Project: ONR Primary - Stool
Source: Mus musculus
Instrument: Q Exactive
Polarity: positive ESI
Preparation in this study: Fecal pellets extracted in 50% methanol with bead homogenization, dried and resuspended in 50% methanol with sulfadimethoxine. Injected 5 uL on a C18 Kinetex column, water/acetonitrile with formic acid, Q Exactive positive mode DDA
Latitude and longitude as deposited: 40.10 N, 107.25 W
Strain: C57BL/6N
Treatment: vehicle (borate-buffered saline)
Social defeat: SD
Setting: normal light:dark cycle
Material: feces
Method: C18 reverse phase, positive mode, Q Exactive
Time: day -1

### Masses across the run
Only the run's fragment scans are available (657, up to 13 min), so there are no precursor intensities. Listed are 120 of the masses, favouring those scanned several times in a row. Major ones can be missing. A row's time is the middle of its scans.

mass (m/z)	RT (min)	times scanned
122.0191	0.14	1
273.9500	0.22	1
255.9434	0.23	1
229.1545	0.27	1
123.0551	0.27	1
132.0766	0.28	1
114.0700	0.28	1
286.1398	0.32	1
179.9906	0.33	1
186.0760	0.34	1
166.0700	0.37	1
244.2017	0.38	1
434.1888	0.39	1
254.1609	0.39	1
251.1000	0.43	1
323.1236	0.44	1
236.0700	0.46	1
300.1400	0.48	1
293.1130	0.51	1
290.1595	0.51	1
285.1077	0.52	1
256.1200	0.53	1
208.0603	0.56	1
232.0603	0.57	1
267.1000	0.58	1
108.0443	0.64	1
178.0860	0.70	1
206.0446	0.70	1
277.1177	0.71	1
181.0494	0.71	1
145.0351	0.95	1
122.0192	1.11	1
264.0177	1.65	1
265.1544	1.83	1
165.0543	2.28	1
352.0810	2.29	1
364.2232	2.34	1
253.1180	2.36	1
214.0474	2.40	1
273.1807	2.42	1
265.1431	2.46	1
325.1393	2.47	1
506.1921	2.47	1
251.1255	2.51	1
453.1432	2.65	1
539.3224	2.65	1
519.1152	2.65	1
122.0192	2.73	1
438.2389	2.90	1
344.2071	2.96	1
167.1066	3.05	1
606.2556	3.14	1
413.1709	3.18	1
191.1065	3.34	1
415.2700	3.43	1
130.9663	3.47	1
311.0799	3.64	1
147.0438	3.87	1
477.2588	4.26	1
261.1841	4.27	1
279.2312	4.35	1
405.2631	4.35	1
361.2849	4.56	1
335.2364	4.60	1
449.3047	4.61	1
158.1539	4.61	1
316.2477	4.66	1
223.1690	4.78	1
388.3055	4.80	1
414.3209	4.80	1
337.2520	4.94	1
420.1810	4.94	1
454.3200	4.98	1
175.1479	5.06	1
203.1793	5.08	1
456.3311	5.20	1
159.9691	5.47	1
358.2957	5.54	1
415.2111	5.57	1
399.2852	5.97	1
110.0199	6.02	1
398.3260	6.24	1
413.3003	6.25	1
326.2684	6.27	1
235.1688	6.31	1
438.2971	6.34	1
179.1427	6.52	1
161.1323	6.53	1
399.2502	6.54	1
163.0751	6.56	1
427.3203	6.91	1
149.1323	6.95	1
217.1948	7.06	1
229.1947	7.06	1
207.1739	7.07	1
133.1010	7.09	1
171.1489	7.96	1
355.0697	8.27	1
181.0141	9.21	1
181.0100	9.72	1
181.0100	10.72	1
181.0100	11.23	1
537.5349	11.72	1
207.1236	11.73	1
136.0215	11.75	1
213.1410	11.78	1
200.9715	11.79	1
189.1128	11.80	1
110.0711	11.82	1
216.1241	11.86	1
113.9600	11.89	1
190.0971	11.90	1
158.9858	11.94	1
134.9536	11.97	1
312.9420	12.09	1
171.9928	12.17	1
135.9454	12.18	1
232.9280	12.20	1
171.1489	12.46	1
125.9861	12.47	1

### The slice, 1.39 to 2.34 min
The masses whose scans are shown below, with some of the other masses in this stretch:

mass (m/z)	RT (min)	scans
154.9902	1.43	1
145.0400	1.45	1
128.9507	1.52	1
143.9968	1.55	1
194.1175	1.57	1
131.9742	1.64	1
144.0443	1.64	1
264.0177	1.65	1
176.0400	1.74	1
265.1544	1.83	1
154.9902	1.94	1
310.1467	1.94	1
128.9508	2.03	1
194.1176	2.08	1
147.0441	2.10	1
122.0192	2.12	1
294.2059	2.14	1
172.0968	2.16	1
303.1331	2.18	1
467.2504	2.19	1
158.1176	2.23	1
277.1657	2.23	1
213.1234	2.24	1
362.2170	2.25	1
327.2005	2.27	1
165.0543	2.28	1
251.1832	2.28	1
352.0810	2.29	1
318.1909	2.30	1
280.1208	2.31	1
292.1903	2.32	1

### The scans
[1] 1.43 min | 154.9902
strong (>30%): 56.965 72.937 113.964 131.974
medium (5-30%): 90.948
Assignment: Likely inorganic or metal-containing ion.

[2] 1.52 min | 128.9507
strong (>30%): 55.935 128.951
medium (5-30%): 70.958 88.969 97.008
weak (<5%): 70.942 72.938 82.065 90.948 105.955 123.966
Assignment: Likely inorganic or metal-containing ion.

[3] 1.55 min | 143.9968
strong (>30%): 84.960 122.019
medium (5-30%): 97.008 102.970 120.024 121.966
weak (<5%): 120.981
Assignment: Likely inorganic or metal-containing ion. A better scan would help confirm this.

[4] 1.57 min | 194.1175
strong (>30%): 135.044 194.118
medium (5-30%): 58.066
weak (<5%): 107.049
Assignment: [M]+ of C11H16NO2; best candidate, uncertain: (4-carboxyphenyl)methyl-trimethylazanium, C[N+](C)(C)Cc1ccc(C(=O)O)cc1.
Peak formulas, by exact mass:
  194.118 precursor
  135.044 C8H7O2+ loss of C3H9N
  107.049 C7H7O+ loss of C4H9NO
  58.066 C3H8N+
Candidates for C11H16NO2 [M]+, with the chance of each:
  (4-carboxyphenyl)methyl-trimethylazanium, C[N+](C)(C)Cc1ccc(C(=O)O)cc1 58%
  (3-carboxyphenyl)methyl-trimethylazanium, C[N+](C)(C)Cc1cccc(C(=O)O)c1 6%
  not listed 36%

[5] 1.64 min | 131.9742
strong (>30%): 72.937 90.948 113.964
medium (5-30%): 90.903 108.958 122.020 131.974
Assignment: Likely inorganic or metal-containing ion.

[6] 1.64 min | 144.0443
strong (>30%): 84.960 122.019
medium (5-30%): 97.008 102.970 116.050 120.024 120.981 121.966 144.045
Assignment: Tentative composition C9H6NO+. A better scan would help confirm this. Some main peaks are unassigned, so the spectrum may be mixed.

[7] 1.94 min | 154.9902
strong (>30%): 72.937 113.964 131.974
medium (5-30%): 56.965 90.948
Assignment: Likely inorganic or metal-containing ion.

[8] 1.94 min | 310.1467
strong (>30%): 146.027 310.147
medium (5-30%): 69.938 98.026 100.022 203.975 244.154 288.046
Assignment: Likely formula C16H23NO3S ([M+H]+, ion C16H24NO3S+). A better scan would help confirm this.
Peak formulas, by exact mass:
  310.147 precursor
  146.027 C5H8NO2S+
  100.022 C4H6NS+

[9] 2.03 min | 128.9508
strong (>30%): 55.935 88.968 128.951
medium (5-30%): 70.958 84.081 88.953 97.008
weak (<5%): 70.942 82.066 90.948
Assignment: Likely inorganic or metal-containing ion.

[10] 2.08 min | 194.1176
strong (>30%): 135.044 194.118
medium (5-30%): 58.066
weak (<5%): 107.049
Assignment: [M]+ of C11H16NO2; best candidate, uncertain: (4-carboxyphenyl)methyl-trimethylazanium, C[N+](C)(C)Cc1ccc(C(=O)O)cc1.
Peak formulas, by exact mass:
  194.118 precursor
  135.044 C8H7O2+ loss of C3H9N
  107.049 C7H7O+ loss of C4H9NO
  58.066 C3H8N+
Candidates for C11H16NO2 [M]+, with the chance of each:
  (4-carboxyphenyl)methyl-trimethylazanium, C[N+](C)(C)Cc1ccc(C(=O)O)cc1 58%
  (3-carboxyphenyl)methyl-trimethylazanium, C[N+](C)(C)Cc1cccc(C(=O)O)c1 6%
  not listed 36%

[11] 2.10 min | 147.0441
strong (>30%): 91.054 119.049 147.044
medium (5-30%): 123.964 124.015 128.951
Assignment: Composition C9H7O2+; not identified further.
Peak formulas, by exact mass:
  147.044 precursor
  119.049 C8H7O+ loss of CO
  91.054 C7H7+ loss of C2O2

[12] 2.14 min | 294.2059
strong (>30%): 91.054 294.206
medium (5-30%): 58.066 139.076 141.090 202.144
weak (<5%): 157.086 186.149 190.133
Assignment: Tentative composition C17H28NO3+. Class: Benzene and substituted derivatives.
Peak formulas, by exact mass:
  294.206 precursor
  202.144 C10H20NO3+ loss of C7H8
  186.149 C10H20NO2+
  157.086 C8H13O3+
  141.090 C8H13O2+
  139.076 C8H11O2+
  91.054 C7H7+
  58.066 C3H8N+

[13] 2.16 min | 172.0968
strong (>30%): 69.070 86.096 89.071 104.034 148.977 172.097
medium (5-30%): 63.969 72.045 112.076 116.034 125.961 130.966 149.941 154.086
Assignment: Likely formula C8H13NO3 ([M+H]+, ion C8H14NO3+).
Peak formulas, by exact mass:
  172.097 precursor
  154.086 C8H12NO2+ loss of H2O
  116.034 C4H6NO3+ loss of C4H8
  112.076 C6H10NO+ loss of C2H4O2
  104.034 C3H6NO3+ loss of C5H8
  86.096 C5H12N+ loss of C3H2O3
  72.045 C3H6NO+
  69.070 C5H9+

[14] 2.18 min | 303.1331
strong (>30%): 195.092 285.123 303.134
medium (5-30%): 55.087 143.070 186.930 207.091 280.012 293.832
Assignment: [M+H]+ of C16H18N2O4; best candidate, uncertain: Aspergillspin B, OCC(O)C(O)CC(O)c1nccc2c1[nH]c1ccccc12.
Peak formulas, by exact mass:
  303.134 precursor
  285.123 C16H17N2O3+ loss of H2O
  207.091 C14H11N2+
  195.092 C13H11N2+
  143.070 C7H11O3+
Candidates for C16H18N2O4 [M+H]+, with the chance of each:
  Aspergillspin B, OCC(O)C(O)CC(O)c1nccc2c1[nH]c1ccccc12 53%
  not listed 47%

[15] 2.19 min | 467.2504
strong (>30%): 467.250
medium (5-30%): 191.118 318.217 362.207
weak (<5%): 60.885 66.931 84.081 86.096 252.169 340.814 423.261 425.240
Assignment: Likely formula C22H34N4O7 ([M+H]+, ion C22H35N4O7+). Class: Carboxylic acids and derivatives. A better scan would help confirm this.
Peak formulas, by exact mass:
  467.250 precursor
  425.240 C20H33N4O6+ loss of C2H2O
  423.261 C21H35N4O5+ loss of CO2
  362.207 C19H28N3O4+
  318.217 C18H28N3O2+
  252.169 C13H22N3O2+
  191.118 C11H15N2O+
  86.096 C5H12N+
  84.081 C5H10N+
Candidates for C22H34N4O7 [M+H]+, with the chance of each:
  CC(=O)NC(CCCCN=c1ccn(CCCCC(NC(C)=O)C(=O)O)c(C)c1O)C(=O)O 11%
  not listed 89%

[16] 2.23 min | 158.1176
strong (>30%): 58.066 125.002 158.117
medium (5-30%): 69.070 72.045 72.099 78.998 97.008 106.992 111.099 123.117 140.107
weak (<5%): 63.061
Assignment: Likely formula C8H15NO2 ([M+H]+, ion C8H16NO2+).

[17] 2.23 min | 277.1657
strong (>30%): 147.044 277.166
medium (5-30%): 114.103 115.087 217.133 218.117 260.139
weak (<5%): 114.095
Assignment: Formula C14H20N4O2, ion [M+H]+. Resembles Coumaroyl agmatine (NC(N)=NCCCCNC(=O)C=Cc1ccc(O)cc1) but not peak for peak; possibly an isomer.
Peak formulas, by exact mass:
  277.166 precursor
  260.139 C14H18N3O2+ loss of NH3
  218.117 C13H16NO2+ loss of CH5N3
  217.133 C13H17N2O+ loss of CH4N2O
  147.044 C9H7O2+
  115.087 C5H11N2O+
  114.103 C5H12N3+

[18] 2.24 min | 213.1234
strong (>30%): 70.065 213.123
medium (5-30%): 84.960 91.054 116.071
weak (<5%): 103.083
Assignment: [M+H]+ of C10H16N2O3; a weak lead is Pro-Pro, O=C(O)C1CCCN1C(=O)C1CCCN1 or something close to it.
Peak formulas, by exact mass:
  213.123 precursor
  116.071 C5H10NO2+ loss of C5H7NO
  91.054 C7H7+
  70.065 C4H8N+

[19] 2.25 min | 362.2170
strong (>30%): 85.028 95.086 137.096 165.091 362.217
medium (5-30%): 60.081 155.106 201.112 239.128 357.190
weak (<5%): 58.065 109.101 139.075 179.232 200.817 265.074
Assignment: Lipid CAR 10:1;O3 (C17H31NO7, [M+H]+); chains and positions are not fixed.
Peak formulas, by exact mass:
  362.217 precursor
  201.112 C10H17O4+
  165.091 C10H13O2+
  155.106 C9H15O2+
  139.075 C8H11O2+
  137.096 C9H13O+
  109.101 C8H13+
  95.086 C7H11+
  85.028 C4H5O2+
  60.081 C3H10N+
  58.065 C3H8N+

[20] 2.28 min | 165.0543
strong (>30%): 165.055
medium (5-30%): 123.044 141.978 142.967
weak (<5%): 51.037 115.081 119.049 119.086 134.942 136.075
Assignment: Composition C9H9O3+; not identified further.

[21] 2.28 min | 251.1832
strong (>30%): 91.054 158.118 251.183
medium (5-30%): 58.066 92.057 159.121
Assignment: Tentative composition C15H24NO2+. The selected precursor is its M+1 isotope peak.

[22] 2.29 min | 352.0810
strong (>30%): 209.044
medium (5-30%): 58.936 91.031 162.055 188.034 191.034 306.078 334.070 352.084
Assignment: Formula only (level 4): C19H13NO6, [M+H]+.
Peak formulas, by exact mass:
  352.084 precursor
  334.070 C19H12NO5+ loss of H2O
  306.078 C18H12NO4+ loss of CH2O2
  209.044 C10H9O5+
  191.034 C10H7O4+
  188.034 C10H6NO3+
  162.055 C9H8NO2+

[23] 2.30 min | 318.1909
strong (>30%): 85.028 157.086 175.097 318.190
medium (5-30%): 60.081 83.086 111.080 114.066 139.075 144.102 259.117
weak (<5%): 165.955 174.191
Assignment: A weak lead: CAR 8:1;O2, C15H27NO6, [M+H]+.
Peak formulas, by exact mass:
  318.190 precursor
  259.117 C12H19O6+ loss of C3H9N
  175.097 C8H15O4+
  157.086 C8H13O3+
  144.102 C7H14NO2+
  139.075 C8H11O2+
  111.080 C7H11O+
  85.028 C4H5O2+
  83.086 C6H11+
  60.081 C3H10N+

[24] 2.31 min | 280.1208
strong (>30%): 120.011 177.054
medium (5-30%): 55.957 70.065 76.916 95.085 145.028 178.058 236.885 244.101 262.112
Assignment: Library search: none. Formula candidates: C11H22NO5S+, score 0.23. Precursor loses H2O to 262.112, 2 H2O to 244.101. By mass alone: 95.085 C7H11+, 70.065 C4H8N+.

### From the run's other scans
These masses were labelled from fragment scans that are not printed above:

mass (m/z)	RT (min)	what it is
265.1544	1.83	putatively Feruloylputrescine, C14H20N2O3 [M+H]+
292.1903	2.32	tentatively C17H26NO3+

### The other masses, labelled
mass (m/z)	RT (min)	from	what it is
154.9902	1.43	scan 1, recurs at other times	probably an inorganic or metal-containing ion (perhaps background, or a peak's tail)
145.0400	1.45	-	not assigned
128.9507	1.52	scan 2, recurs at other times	probably an inorganic or metal-containing ion (perhaps background, or a peak's tail)
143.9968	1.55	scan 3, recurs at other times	probably an inorganic or metal-containing ion (perhaps background, or a peak's tail)
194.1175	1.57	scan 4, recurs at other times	tentatively (4-carboxyphenyl)methyl-trimethylazanium, C11H16NO2 [M]+, usually a lab contaminant (perhaps background, or a peak's tail)
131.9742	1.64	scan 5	probably an inorganic or metal-containing ion
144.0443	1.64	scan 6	tentatively C9H6NO+ (the spectrum may be mixed)
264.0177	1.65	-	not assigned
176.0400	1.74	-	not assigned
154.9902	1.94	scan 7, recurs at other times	probably an inorganic or metal-containing ion (perhaps background, or a peak's tail)
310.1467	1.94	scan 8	probably C16H23NO3S [M+H]+
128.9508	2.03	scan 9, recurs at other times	probably an inorganic or metal-containing ion (perhaps background, or a peak's tail)
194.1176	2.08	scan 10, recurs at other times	tentatively (4-carboxyphenyl)methyl-trimethylazanium, C11H16NO2 [M]+, usually a lab contaminant (perhaps background, or a peak's tail)
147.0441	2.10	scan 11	C9H7O2+
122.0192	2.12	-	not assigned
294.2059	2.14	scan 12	tentatively C17H28NO3+
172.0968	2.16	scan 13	probably C8H13NO3 [M+H]+
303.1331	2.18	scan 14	tentatively Aspergillspin B, C16H18N2O4 [M+H]+
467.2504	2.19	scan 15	probably C22H34N4O7 [M+H]+
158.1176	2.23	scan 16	probably C8H15NO2 [M+H]+
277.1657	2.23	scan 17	tentatively Coumaroyl agmatine or an isomer, C14H20N4O2 [M+H]+
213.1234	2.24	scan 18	tentatively Pro-Pro or an isomer, C10H16N2O3 [M+H]+
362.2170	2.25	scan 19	CAR 10:1;O3, C17H31NO7 [M+H]+
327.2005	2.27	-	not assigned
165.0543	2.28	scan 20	probably C9H9O3+
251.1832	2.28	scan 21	perhaps an isotope peak of C15H24NO2+
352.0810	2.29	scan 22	probably C19H13NO6 [M+H]+
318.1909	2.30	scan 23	tentatively CAR 8:1;O2, C15H27NO6 [M+H]+
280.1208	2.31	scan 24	not assigned